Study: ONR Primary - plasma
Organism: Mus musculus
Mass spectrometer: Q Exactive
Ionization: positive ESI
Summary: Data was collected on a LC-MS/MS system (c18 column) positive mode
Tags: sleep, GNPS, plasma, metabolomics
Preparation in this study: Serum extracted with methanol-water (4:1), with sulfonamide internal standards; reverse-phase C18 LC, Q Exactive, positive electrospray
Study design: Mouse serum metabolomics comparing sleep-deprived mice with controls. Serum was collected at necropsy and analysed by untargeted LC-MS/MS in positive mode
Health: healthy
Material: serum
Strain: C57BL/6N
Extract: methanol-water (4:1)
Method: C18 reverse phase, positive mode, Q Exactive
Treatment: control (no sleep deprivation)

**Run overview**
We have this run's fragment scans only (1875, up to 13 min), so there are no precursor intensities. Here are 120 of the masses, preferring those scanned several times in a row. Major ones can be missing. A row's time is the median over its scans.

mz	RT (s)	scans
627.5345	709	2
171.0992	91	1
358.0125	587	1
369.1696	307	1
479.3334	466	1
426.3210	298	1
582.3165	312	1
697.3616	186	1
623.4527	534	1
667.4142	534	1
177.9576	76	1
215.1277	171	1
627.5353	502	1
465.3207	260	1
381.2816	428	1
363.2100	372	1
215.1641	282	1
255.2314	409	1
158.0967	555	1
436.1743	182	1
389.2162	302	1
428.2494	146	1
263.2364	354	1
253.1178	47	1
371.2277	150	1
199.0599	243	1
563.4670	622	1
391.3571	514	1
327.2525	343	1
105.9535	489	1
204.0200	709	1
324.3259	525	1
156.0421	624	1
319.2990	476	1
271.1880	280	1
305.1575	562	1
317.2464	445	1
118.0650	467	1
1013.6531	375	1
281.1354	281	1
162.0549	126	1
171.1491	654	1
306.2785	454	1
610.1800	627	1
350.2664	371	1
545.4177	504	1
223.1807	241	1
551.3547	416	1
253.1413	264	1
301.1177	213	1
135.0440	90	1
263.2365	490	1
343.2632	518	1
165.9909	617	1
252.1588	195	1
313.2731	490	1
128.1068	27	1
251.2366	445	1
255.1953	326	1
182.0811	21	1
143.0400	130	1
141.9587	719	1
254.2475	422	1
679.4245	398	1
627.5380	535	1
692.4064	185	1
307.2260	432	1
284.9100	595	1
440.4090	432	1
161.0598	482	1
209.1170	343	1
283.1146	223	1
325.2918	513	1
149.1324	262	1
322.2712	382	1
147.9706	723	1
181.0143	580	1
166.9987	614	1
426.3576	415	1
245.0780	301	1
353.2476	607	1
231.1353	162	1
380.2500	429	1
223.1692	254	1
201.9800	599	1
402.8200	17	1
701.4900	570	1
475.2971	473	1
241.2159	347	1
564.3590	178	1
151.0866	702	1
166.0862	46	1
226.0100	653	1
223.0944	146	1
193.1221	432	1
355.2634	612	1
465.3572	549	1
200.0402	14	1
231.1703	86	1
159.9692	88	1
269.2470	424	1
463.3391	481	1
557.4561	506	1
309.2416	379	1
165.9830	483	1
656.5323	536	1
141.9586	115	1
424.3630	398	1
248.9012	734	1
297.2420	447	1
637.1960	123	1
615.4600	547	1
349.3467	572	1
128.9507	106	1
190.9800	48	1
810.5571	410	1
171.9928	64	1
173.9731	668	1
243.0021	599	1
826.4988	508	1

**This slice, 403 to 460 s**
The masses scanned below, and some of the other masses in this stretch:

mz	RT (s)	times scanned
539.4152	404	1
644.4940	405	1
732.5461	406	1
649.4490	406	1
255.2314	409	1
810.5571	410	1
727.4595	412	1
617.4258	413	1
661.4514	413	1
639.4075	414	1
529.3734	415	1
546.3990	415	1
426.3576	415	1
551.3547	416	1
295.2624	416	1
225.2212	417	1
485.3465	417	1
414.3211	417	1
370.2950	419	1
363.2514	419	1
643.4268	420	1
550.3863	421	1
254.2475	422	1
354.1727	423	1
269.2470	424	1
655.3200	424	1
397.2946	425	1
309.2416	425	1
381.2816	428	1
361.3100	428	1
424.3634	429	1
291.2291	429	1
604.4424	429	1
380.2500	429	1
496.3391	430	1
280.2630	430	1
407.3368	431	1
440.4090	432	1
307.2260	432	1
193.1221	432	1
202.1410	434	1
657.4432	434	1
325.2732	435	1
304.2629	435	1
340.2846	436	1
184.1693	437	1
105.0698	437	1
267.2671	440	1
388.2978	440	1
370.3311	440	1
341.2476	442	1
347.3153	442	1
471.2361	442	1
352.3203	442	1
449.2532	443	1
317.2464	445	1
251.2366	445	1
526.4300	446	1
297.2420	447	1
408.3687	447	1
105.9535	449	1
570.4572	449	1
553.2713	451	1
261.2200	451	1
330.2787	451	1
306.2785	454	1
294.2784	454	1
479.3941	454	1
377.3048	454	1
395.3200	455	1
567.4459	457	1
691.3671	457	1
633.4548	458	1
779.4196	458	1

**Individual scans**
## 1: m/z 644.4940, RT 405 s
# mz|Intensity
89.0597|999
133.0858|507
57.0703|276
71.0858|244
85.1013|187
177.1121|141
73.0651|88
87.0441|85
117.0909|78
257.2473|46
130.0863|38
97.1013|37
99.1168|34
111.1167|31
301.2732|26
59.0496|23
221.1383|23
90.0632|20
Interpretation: Tentatively CCCCCCCCCCCCOCCOCCOCCOCCOCCOCCOCCOCCOCCOCCO or a related isomer (C32H66O11, [M+NH4]+). Class: Organooxygen compounds.
Fragment ions: 57.0703: C4H9+ | 71.0858: C5H11+ | 73.0651: C4H9O+ | 85.1013: C6H13+ | 87.0441: C4H7O2+ | 89.0597: C4H9O2+ | 117.0909: C6H13O2+ | 133.0858: C6H13O3+ | 177.1121: C8H17O4+ | 257.2473: C16H33O2+

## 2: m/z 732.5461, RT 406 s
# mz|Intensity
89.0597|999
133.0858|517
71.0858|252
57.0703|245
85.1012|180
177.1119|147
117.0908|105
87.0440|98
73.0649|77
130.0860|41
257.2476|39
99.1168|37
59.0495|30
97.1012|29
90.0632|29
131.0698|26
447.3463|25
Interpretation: Ion C36H78NO13+, likely [M+NH4]+ of C36H74O13; structure open. Class: Organooxygen compounds.
Chance of each structure for C36H74O13 [M+NH4]+: CCCCCCCCCCCCOCCOCCOCCOCCOCCOCCOCCOCCOCCOCCOCCOCCO: 0.46 | something else: 0.54
Fragment ions: 57.0703: C4H9+ | 71.0858: C5H11+ | 73.0649: C4H9O+ | 85.1012: C6H13+ | 87.0440: C4H7O2+ | 89.0597: C4H9O2+ | 117.0908: C6H13O2+ | 133.0858: C6H13O3+ | 177.1119: C8H17O4+

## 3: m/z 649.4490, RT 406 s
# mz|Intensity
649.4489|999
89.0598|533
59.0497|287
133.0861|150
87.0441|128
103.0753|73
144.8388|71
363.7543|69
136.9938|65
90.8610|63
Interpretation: Comes out with scan 1, and the two masses fit one molecule, C32H66O11, as [M+NH4]+ there and [M+Na]+ here. That would make the ion C32H66NaO11+.
Fragment ions: 59.0497: C3H7O+ | 87.0441: C4H7O2+ | 89.0598: C4H9O2+ | 103.0753: C5H11O2+ | 133.0861: C6H13O3+ | 649.4489: C32H66NaO11+ precursor

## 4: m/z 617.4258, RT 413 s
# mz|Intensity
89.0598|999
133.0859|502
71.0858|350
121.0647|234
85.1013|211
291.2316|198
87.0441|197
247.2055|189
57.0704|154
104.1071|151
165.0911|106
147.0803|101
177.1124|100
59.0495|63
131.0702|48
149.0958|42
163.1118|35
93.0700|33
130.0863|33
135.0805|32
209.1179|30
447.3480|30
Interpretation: Likely Nonoxynol-9, CCCCCCCCCc1ccc(OCCOCCOCCOCCOCCOCCOCCOCCOCCO)cc1 (C33H60O10, [M+H]+). Class: Phenol ethers.
Chance of each structure for C33H60O10 [M+H]+: Nonoxynol-9, CCCCCCCCCc1ccc(OCCOCCOCCOCCOCCOCCOCCOCCOCCO)cc1: 0.75 | CCC(C)CC(C)(CC)c1ccc(OCCOCCOCCOCCOCCOCCOCCOCCOCCO)cc1: 0.04 | something else: 0.21
Fragment ions: 57.0704: C4H9+ | 59.0495: C3H7O+ | 71.0858: C5H11+ | 85.1013: C6H13+ | 87.0441: C4H7O2+ | 89.0598: C4H9O2+ | 121.0647: C8H9O+ | 131.0702: C6H11O3+ | 133.0859: C6H13O3+ | 147.0803: C10H11O+ | 149.0958: C10H13O+ | 165.0911: C10H13O2+ | 177.1124: C8H17O4+ | 247.2055: C17H27O+ | 291.2316: C19H31O2+

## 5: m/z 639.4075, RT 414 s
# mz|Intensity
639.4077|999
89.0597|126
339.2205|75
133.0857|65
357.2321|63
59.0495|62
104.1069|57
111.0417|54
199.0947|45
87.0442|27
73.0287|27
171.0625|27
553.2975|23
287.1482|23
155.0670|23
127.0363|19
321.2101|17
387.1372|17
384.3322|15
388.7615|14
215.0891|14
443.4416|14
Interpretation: Elutes with scan 4, and the two masses fit one molecule, C33H60O10, as [M+H]+ there and [M+Na]+ here. Nonoxynol-9, CCCCCCCCCc1ccc(OCCOCCOCCOCCOCCOCCOCCOCCOCCO)cc1 or a close isomer (C33H60O10, [M+Na]+). Another ion of the same compound would help confirm this.
Fragment ions: 59.0495: C3H7O+ | 73.0287: C3H5O2+ | 87.0442: C4H7O2+ | 89.0597: C4H9O2+ | 111.0417: C4H8NaO2+ | 127.0363: C4H8NaO3+ | 133.0857: C6H13O3+ | 155.0670: C6H12NaO3+ | 171.0625: C6H12NaO4+ | 199.0947: C8H16NaO4+ | 215.0891: C8H16NaO5+ | 287.1482: C14H23O6+ | 553.2975: C27H46NaO10+ (loss of C6H14) | 639.4077: C33H60NaO10+ precursor

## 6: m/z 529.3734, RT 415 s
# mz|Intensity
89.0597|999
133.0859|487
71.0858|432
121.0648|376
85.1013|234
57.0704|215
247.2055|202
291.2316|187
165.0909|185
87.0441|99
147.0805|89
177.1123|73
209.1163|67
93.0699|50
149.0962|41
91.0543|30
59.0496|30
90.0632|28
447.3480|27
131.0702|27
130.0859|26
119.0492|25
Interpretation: Ion C29H53O8+, likely [M+H]+ of C29H52O8; structure open. Class: Phenol ethers.
Chance of each structure for C29H52O8 [M+H]+: CCCCCCCCCc1ccc(OCCOCCOCCOCCOCCOCCOCCO)cc1: 0.43 | CCCCCCC(C)(C)c1ccc(OCCOCCOCCOCCOCCOCCOCCO)cc1: 0.05 | CCCCCCCCCc1ccccc1OCCOCCOCCOCCOCCOCCOCCO: 0.03 | something else: 0.49
Fragment ions: 57.0704: C4H9+ | 71.0858: C5H11+ | 85.1013: C6H13+ | 87.0441: C4H7O2+ | 93.0699: C7H9+ | 121.0648: C8H9O+ | 147.0805: C10H11O+ | 149.0962: C10H13O+ | 165.0909: C10H13O2+ | 209.1163: C12H17O3+ | 247.2055: C17H27O+ | 291.2316: C19H31O2+

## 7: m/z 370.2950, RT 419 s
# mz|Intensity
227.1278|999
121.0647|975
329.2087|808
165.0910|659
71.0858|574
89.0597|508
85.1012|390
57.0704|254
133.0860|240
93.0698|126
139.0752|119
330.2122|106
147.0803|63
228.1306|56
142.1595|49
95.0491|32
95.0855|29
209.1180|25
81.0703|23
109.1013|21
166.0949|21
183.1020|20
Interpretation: Ion C21H40NO4+, likely [M+NH4]+ of C21H36O4; structure open.
Fragment ions: 57.0704: C4H9+ | 71.0858: C5H11+ | 85.1012: C6H13+ | 93.0698: C7H9+ | 121.0647: C8H9O+ | 139.0752: C8H11O2+ | 147.0803: C10H11O+ | 165.0910: C10H13O2+ | 227.1278: C12H19O4+

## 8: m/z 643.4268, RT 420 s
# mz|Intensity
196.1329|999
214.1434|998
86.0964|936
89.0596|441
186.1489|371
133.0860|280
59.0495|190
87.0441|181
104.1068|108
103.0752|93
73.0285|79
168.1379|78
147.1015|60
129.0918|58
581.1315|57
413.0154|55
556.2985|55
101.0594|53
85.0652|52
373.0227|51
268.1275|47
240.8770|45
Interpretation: Tentatively CCC1OC(=O)C(C(C)C)N(C)C(=O)C(C(C)C)OC(=O)C(C(C)C)N(C)C(=O)C(C(C)C)OC(=O)C(C(C)C)N(C)C1=O or a related isomer (C32H55N3O9, [M+NH4]+). Class: Peptidomimetics.
Chance of each structure for C32H55N3O9 [M+NH4]+: CCC1OC(=O)C(C(C)C)N(C)C(=O)C(C(C)C)OC(=O)C(C(C)C)N(C)C(=O)C(C(C)C)OC(=O)C(C(C)C)N(C)C1=O: 0.19 | enniatin B2, CC(C)C1NC(=O)C(C(C)C)OC(=O)C(C(C)C)N(C)C(=O)C(C(C)C)OC(=O)C(C(C)C)N(C)C(=O)C(C(C)C)OC1=O: 0.16 | enniatin K1, CCC1C(=O)OC(C(C)C)C(=O)N(C)C(C(C)C)C(=O)OC(C(C)C)C(=O)N(C)C(C(C)C)C(=O)OC(C(C)C)C(=O)N1C: 0.10 | something else: 0.55
Fragment ions: 59.0495: C3H7O+ | 73.0285: C3H5O2+ | 85.0652: C5H9O+ | 86.0964: C5H12N+ | 87.0441: C4H7O2+ | 101.0594: C5H9O2+ | 103.0752: C5H11O2+ | 104.1068: C5H14NO+ | 129.0918: C7H13O2+ | 147.1015: C7H15O3+ | 168.1379: C10H18NO+ | 186.1489: C10H20NO2+ | 196.1329: C11H18NO2+ | 214.1434: C11H20NO3+

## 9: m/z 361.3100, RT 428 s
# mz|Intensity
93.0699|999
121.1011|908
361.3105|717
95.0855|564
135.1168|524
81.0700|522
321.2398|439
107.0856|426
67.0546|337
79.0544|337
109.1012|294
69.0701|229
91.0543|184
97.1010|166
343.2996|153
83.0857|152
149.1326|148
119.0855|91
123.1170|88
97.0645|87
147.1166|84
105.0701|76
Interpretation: Composition C24H41O2+; not identified further.
Fragment ions: 67.0546: C5H7+ | 69.0701: C5H9+ | 79.0544: C6H7+ | 81.0700: C6H9+ | 83.0857: C6H11+ | 91.0543: C7H7+ | 93.0699: C7H9+ | 95.0855: C7H11+ | 97.0645: C6H9O+ | 97.1010: C7H13+ | 105.0701: C8H9+ | 107.0856: C8H11+ | 109.1012: C8H13+ | 119.0855: C9H11+ | 121.1011: C9H13+ | 123.1170: C9H15+ | 135.1168: C10H15+ | 147.1166: C11H15+ | 149.1326: C11H17+ | 343.2996: C24H39O+ (loss of H2O) | 361.3105: C24H41O2+ precursor

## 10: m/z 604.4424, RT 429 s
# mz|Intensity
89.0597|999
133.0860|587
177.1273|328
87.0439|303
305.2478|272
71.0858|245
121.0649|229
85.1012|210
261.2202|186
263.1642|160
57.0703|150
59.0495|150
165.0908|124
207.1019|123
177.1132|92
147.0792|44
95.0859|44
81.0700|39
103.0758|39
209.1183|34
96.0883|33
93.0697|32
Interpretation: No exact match. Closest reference: Nonoxynol-9, CCCCCCCCCc1ccc(OCCOCCOCCOCCOCCOCCOCCOCCOCCO)cc1 ([M+NH4]+ 634.4525), shifted by -30.0106 (-CH2O). Likely C32H58O9, observed as [M+NH4]+. The scaffold is a hypothesis.
Fragment ions: 57.0703: C4H9+ | 59.0495: C3H7O+ | 71.0858: C5H11+ | 85.1012: C6H13+ | 87.0439: C4H7O2+ | 93.0697: C7H9+ | 103.0758: C5H11O2+ | 121.0649: C8H9O+ | 165.0908: C10H13O2+ | 261.2202: C18H29O+ | 305.2478: C20H33O2+

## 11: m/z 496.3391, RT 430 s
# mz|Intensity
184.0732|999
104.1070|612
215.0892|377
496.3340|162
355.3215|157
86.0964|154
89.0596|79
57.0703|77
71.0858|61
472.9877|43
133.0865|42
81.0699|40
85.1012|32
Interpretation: Composition C24H51NO7P+; not identified further. Class: Glycerophospholipids.
Fragment ions: 57.0703: C4H9+ | 71.0858: C5H11+ | 86.0964: C5H12N+ | 104.1070: C5H14NO+ | 184.0732: C5H15NO4P+ | 355.3215: C22H43O3+ | 496.3340: C24H51NO7P+ precursor

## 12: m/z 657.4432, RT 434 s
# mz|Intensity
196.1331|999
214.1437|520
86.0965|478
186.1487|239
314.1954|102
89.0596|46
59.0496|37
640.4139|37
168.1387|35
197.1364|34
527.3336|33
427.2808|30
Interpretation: Putatively Enniatin B (C33H57N3O9, [M+NH4]+): CC(C)C1OC(=O)C(C(C)C)N(C)C(=O)C(C(C)C)OC(=O)C(C(C)C)N(C)C(=O)C(C(C)C)OC(=O)C(C(C)C)N(C)C1=O. (Organic acids and derivatives > Peptidomimetics).
Fragment ions: 86.0965: C5H12N+ | 168.1387: C10H18NO+ | 186.1487: C10H20NO2+ | 196.1331: C11H18NO2+ | 214.1437: C11H20NO3+ | 314.1954: C16H28NO5+ | 427.2808: C22H39N2O6+ | 527.3336: C27H47N2O8+

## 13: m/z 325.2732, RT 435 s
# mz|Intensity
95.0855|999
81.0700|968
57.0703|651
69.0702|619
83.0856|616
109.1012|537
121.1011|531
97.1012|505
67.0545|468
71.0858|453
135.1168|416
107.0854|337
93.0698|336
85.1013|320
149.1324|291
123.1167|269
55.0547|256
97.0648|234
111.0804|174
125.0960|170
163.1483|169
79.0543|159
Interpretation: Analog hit: FA 18:1 | [M+H]+ | delta +42.0106 | +C2H2O. That gives C20H36O3 ([M+H]+).
Fragment ions: 55.0547: C4H7+ | 57.0703: C4H9+ | 67.0545: C5H7+ | 69.0702: C5H9+ | 71.0858: C5H11+ | 79.0543: C6H7+ | 81.0700: C6H9+ | 83.0856: C6H11+ | 85.1013: C6H13+ | 93.0698: C7H9+ | 95.0855: C7H11+ | 97.0648: C6H9O+ | 97.1012: C7H13+ | 107.0854: C8H11+ | 109.1012: C8H13+ | 111.0804: C7H11O+ | 121.1011: C9H13+ | 123.1167: C9H15+ | 125.0960: C8H13O+ | 135.1168: C10H15+ | 149.1324: C11H17+ | 163.1483: C12H19+

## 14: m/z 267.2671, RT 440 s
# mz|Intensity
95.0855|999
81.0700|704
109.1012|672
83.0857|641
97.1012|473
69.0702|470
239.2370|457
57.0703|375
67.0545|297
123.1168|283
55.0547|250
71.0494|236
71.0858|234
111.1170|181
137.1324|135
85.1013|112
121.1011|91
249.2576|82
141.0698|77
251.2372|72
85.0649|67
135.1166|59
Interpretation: Composition C18H35O+; not identified further. Class: Fatty Acyls.
Fragment ions: 55.0547: C4H7+ | 57.0703: C4H9+ | 67.0545: C5H7+ | 69.0702: C5H9+ | 71.0494: C4H7O+ | 71.0858: C5H11+ | 81.0700: C6H9+ | 83.0857: C6H11+ | 85.0649: C5H9O+ | 85.1013: C6H13+ | 95.0855: C7H11+ | 97.1012: C7H13+ | 109.1012: C8H13+ | 111.1170: C8H15+ | 121.1011: C9H13+ | 123.1168: C9H15+ | 135.1166: C10H15+ | 137.1324: C10H17+ | 239.2370: C16H31O+ (loss of C2H4) | 249.2576: C18H33+ (loss of H2O) | 251.2372: C17H31O+ (loss of CH4)

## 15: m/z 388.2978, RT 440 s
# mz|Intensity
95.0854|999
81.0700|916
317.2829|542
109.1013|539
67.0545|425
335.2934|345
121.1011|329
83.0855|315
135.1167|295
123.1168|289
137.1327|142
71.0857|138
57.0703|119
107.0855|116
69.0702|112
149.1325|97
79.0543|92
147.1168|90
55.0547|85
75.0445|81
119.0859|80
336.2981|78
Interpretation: Best ion formula, uncertain: C22H43ClNO2+.
Fragment ions: 55.0547: C4H7+ | 57.0703: C4H9+ | 67.0545: C5H7+ | 69.0702: C5H9+ | 71.0857: C5H11+ | 75.0445: C3H7O2+ | 79.0543: C6H7+ | 81.0700: C6H9+ | 83.0855: C6H11+ | 95.0854: C7H11+ | 107.0855: C8H11+ | 109.1013: C8H13+ | 119.0859: C9H11+ | 121.1011: C9H13+ | 123.1168: C9H15+ | 135.1167: C10H15+ | 137.1327: C10H17+ | 147.1168: C11H15+ | 149.1325: C11H17+

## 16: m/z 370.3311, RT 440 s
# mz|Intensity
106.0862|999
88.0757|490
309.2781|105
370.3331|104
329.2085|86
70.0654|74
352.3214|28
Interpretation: C22H43NO3, [M+H]+: FA 18:1 amide of diethanolamine or an isomer (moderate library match). Belongs to N-acyl amide.
Fragment ions: 70.0654: C4H8N+ | 88.0757: C4H10NO+ | 106.0862: C4H12NO2+ | 309.2781: C20H37O2+ (loss of C2H7NO) | 352.3214: C22H42NO2+ (loss of H2O) | 370.3331: C22H44NO3+ precursor

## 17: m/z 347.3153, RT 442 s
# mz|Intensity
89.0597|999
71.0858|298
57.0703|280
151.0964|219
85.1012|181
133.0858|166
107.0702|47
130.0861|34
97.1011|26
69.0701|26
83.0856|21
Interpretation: Composition C20H43O4+; not identified further. Class: Organooxygen compounds.
Fragment ions: 57.0703: C4H9+ | 71.0858: C5H11+ | 85.1012: C6H13+ | 107.0702: C4H11O3+ | 151.0964: C6H15O4+

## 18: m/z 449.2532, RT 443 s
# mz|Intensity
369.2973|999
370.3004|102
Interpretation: Likely 2-[2-(2-tetradecoxyethoxy)ethoxy]ethyl hydrogen sulfate, CCCCCCCCCCCCCCOCCOCCOCCOS(=O)(=O)O or a close isomer (C20H42O7S, [M+Na]+). Class: Organic sulfuric acids and derivatives. A better scan would help confirm this.
Fragment ions: 369.2973: C20H42NaO4+ (loss of SO3)

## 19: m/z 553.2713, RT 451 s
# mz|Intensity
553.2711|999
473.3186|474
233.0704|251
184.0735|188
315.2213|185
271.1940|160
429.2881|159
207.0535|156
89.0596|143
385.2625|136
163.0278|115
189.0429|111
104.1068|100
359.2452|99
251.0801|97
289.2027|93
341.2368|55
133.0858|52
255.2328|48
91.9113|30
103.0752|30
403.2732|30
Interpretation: Low-mass fragments fit 133.0858 C6H13O3+, 104.1068 C5H14NO+, 103.0752 C5H11O2+, 89.0596 C4H9O2+. Commonly read as 104.1068 (choline), 89.0596 (polyethylene glycol unit), though other structures fit.

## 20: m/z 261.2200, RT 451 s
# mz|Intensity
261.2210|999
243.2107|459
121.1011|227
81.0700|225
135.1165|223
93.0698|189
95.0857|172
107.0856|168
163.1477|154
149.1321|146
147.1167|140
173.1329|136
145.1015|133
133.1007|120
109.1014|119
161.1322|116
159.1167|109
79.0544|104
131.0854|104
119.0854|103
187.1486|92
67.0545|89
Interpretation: A weak lead: FA 18:3, C18H30O2, [M+H-H2O]+.
Fragment ions: 67.0545: C5H7+ | 79.0544: C6H7+ | 81.0700: C6H9+ | 93.0698: C7H9+ | 95.0857: C7H11+ | 107.0856: C8H11+ | 109.1014: C8H13+ | 119.0854: C9H11+ | 121.1011: C9H13+ | 131.0854: C10H11+ | 133.1007: C10H13+ | 135.1165: C10H15+ | 145.1015: C11H13+ | 147.1167: C11H15+ | 149.1321: C11H17+ | 159.1167: C12H15+ | 161.1322: C12H17+ | 163.1477: C12H19+ (loss of C6H10O) | 173.1329: C13H17+ (loss of C5H12O) | 187.1486: C14H19+ (loss of C4H10O) | 243.2107: C18H27+ (loss of H2O) | 261.2210: C18H29O+ precursor

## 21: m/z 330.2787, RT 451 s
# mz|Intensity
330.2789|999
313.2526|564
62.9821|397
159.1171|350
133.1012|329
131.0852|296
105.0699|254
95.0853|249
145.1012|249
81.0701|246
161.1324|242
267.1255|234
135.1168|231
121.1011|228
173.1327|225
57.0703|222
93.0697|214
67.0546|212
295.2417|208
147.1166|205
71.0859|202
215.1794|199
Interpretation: Composition C22H36NO+; not identified further.
Fragment ions: 57.0703: C4H9+ | 67.0546: C5H7+ | 71.0859: C5H11+ | 81.0701: C6H9+ | 93.0697: C7H9+ | 95.0853: C7H11+ | 105.0699: C8H9+ | 121.1011: C9H13+ | 131.0852: C10H11+ | 133.1012: C10H13+ | 135.1168: C10H15+ | 145.1012: C11H13+ | 147.1166: C11H15+ | 159.1171: C12H15+ | 161.1324: C12H17+ | 173.1327: C13H17+ | 215.1794: C16H23+ | 295.2417: C22H31+ (loss of H2O + NH3) | 313.2526: C22H33O+ (loss of NH3) | 330.2789: C22H36NO+ precursor

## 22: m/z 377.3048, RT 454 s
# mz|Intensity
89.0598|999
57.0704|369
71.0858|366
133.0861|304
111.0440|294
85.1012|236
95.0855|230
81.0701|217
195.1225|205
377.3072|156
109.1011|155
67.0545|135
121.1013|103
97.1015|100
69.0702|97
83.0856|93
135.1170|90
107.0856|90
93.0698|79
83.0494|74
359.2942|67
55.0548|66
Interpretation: Composition C24H41O3+; not identified further.
Fragment ions: 55.0548: C4H7+ | 57.0704: C4H9+ | 67.0545: C5H7+ | 69.0702: C5H9+ | 71.0858: C5H11+ | 81.0701: C6H9+ | 83.0494: C5H7O+ | 83.0856: C6H11+ | 85.1012: C6H13+ | 93.0698: C7H9+ | 95.0855: C7H11+ | 97.1015: C7H13+ | 107.0856: C8H11+ | 109.1011: C8H13+ | 111.0440: C6H7O2+ | 121.1013: C9H13+ | 135.1170: C10H15+ | 359.2942: C24H39O2+ (loss of H2O) | 377.3072: C24H41O3+ precursor

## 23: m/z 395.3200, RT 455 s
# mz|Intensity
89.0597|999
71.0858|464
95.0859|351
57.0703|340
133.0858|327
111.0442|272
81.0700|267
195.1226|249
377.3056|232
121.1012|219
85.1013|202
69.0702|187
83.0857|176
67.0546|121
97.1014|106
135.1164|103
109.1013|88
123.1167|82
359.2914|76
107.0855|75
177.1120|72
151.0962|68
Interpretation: Low-mass fragments fit 135.1164 C10H15+, 133.0858 C6H13O3+, 123.1167 C9H15+, 121.1012 C9H13+, 111.0442 C6H7O2+, 109.1013 C8H13+, 107.0855 C8H11+, 97.1014 C7H13+, 95.0859 C7H11+, 89.0597 C4H9O2+, 85.1013 C6H13+, 83.0857 C6H11+, 81.0700 C6H9+, 71.0858 C5H11+, 69.0702 C5H9+, 67.0546 C5H7+, 57.0703 C4H9+. Commonly read as 133.0858 (polyethylene glycol unit), 89.0597 (polyethylene glycol unit), though other structures fit.

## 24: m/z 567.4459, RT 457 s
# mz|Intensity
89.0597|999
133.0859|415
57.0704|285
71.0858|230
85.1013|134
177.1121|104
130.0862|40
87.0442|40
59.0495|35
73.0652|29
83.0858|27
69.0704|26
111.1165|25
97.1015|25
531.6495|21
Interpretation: Tentatively CCCCCCCCCCCCCCOCCOCCOCCOCCOCCOCCOCCOCCO or a related isomer (C30H62O9, [M+H]+). Class: Organooxygen compounds.
Fragment ions: 57.0704: C4H9+ | 71.0858: C5H11+ | 85.1013: C6H13+ | 89.0597: C4H9O2+ | 133.0859: C6H13O3+ | 177.1121: C8H17O4+

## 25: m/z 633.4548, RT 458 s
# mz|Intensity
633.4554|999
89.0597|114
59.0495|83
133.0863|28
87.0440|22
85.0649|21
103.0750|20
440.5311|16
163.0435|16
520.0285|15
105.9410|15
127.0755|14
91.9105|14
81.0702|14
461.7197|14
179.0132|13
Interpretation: Ion C32H66NaO10+, likely [M+Na]+ of C32H66O10; structure open. Class: Organooxygen compounds. Another ion of the same compound would help confirm this.
Fragment ions: 59.0495: C3H7O+ | 81.0702: C6H9+ | 85.0649: C5H9O+ | 87.0440: C4H7O2+ | 89.0597: C4H9O2+ | 103.0750: C5H11O2+ | 127.0755: C7H11O2+ | 133.0863: C6H13O3+ | 633.4554: C32H66NaO10+ precursor

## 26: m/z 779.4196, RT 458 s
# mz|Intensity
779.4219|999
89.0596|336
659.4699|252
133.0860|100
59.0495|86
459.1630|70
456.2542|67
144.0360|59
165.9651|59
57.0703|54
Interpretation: Low-mass fragments fit 133.0860 C6H13O3+, 89.0596 C4H9O2+, 59.0495 C3H7O+, 57.0703 C4H9+. Commonly read as 133.0860 (polyethylene glycol unit), 89.0596 (polyethylene glycol unit), though other structures fit.

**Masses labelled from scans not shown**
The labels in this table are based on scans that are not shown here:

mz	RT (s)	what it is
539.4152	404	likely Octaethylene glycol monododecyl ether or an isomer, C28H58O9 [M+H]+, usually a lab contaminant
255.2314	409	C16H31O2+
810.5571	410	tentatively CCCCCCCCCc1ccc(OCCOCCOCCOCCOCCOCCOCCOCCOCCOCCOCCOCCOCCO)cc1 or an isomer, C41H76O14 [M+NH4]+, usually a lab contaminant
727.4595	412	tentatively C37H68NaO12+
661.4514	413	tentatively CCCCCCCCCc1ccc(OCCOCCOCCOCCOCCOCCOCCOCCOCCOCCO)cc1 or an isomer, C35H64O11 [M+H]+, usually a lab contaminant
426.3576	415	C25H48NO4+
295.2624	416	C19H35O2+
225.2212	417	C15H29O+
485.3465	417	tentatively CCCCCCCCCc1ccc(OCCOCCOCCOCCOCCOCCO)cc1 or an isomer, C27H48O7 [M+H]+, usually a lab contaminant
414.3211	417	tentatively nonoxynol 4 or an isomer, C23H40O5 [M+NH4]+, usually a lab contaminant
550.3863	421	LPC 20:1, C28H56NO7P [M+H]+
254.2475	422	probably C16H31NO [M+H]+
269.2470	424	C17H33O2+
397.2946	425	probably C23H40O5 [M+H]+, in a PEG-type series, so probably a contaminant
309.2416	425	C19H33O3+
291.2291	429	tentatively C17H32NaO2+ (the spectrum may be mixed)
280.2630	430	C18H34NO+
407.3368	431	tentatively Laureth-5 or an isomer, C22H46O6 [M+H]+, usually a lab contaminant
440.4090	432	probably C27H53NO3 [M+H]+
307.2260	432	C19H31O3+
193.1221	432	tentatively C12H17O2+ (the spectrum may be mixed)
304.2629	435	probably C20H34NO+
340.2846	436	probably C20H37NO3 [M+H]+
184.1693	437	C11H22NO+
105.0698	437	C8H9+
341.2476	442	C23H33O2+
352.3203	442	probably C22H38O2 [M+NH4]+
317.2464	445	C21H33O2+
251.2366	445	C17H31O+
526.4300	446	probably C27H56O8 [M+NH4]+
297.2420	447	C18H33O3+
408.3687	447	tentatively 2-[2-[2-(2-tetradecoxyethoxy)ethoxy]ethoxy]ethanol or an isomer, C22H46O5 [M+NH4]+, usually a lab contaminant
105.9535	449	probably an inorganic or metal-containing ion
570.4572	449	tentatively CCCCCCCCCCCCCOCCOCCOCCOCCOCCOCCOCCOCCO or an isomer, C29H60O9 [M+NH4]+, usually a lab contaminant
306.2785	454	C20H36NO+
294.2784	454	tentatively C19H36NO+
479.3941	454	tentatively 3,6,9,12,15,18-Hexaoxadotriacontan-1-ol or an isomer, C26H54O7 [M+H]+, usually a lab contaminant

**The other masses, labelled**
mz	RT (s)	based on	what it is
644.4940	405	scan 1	tentatively CCCCCCCCCCCCOCCOCCOCCOCCOCCOCCOCCOCCOCCOCCO or an isomer, C32H66O11 [M+NH4]+, usually a lab contaminant
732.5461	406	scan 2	probably C36H74O13 [M+NH4]+, in a PEG-type series, so probably a contaminant
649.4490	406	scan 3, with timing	probably [M+Na]+ of the molecule that gives 644.4940 (tentatively CCCCCCCCCCCCOCCOCCOCCOCCOCCOCCOCCOCCOCCOCCO or an isomer), usually a lab contaminant
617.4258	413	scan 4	likely Nonoxynol-9, C33H60O10 [M+H]+, usually a lab contaminant
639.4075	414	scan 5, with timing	probably [M+Na]+ of the molecule that gives 617.4258 (likely Nonoxynol-9), usually a lab contaminant
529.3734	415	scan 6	probably C29H52O8 [M+H]+, in a PEG-type series, so probably a contaminant
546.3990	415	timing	probably [M+NH4]+ of the molecule that gives 529.3734 (C29H52O8), in a PEG-type series, so probably a contaminant
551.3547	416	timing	probably [M+Na]+ of the molecule that gives 529.3734 (C29H52O8), in a PEG-type series, so probably a contaminant
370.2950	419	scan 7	probably C21H36O4 [M+NH4]+, in a PEG-type series, so probably a contaminant
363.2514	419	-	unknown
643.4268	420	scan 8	tentatively CCC1OC(=O)C(C(C)C)N(C)C(=O)C(C(C)C)OC(=O)C(C(C)C)N(C)C(=O)C(C(C)C)OC(=O)C(C(C)C)N(C)C1=O or an isomer, C32H55N3O9 [M+NH4]+
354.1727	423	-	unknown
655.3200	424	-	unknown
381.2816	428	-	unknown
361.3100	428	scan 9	C24H41O2+
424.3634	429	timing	probably [M+NH4]+ of the molecule that gives 407.3368 (tentatively Laureth-5 or an isomer), usually a lab contaminant
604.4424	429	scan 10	probably C32H58O9 [M+NH4]+
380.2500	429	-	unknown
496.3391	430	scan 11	C24H51NO7P+
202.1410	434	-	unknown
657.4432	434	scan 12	putatively Enniatin B, C33H57N3O9 [M+NH4]+
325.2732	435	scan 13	probably C20H36O3 [M+H]+
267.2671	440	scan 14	C18H35O+
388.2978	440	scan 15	tentatively C22H43ClNO2+
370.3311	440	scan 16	tentatively FA 18:1 amide of diethanolamine or an isomer, C22H43NO3 [M+H]+, usually a lab contaminant
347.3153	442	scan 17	C20H43O4+
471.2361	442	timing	probably [M+2Na-H]+ of the molecule that gives 449.2532 (C20H42O7S), usually a lab contaminant
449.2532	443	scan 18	likely 2-[2-(2-tetradecoxyethoxy)ethoxy]ethyl hydrogen sulfate or an isomer, C20H42O7S [M+Na]+, usually a lab contaminant
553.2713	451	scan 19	unknown
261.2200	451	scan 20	tentatively FA 18:3, C18H30O2 [M+H-H2O]+
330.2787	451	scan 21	C22H36NO+
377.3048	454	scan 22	C24H41O3+
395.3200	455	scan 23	unknown
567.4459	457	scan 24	tentatively CCCCCCCCCCCCCCOCCOCCOCCOCCOCCOCCOCCOCCO or an isomer, C30H62O9 [M+H]+, usually a lab contaminant
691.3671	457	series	likely an ethoxylated polymer, one of a series 44.026 Da apart in neutral mass
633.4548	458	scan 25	probably C32H66O10 [M+Na]+
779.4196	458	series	likely an ethoxylated polymer, one of a series 44.026 Da apart in neutral mass

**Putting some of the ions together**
- At 405 s, 2 masses probably come from one molecule, tentatively CCCCCCCCCCCCOCCOCCOCCOCCOCCOCCOCCOCCOCCOCCO or an isomer (C32H66O11), usually a lab contaminant: 644.4940 [M+NH4]+ and 649.4490 [M+Na]+.
- At 413 s, 2 masses probably come from one molecule, likely Nonoxynol-9 (C33H60O10), usually a lab contaminant: 617.4258 [M+H]+ and 639.4075 [M+Na]+.
- At 415 s, 3 masses probably come from one molecule, C29H52O8, in a PEG-type series, so probably a contaminant: 529.3734 [M+H]+, 551.3547 [M+Na]+ and 546.3990 [M+NH4]+.
- At 431 s, 2 masses probably come from one molecule, tentatively Laureth-5 or an isomer (C22H46O6), usually a lab contaminant: 407.3368 [M+H]+ and 424.3634 [M+NH4]+.
- At 443 s, 2 masses probably come from one molecule, likely 2-[2-(2-tetradecoxyethoxy)ethoxy]ethyl hydrogen sulfate or an isomer (C20H42O7S), usually a lab contaminant: 449.2532 [M+Na]+ and 471.2361 [M+2Na-H]+.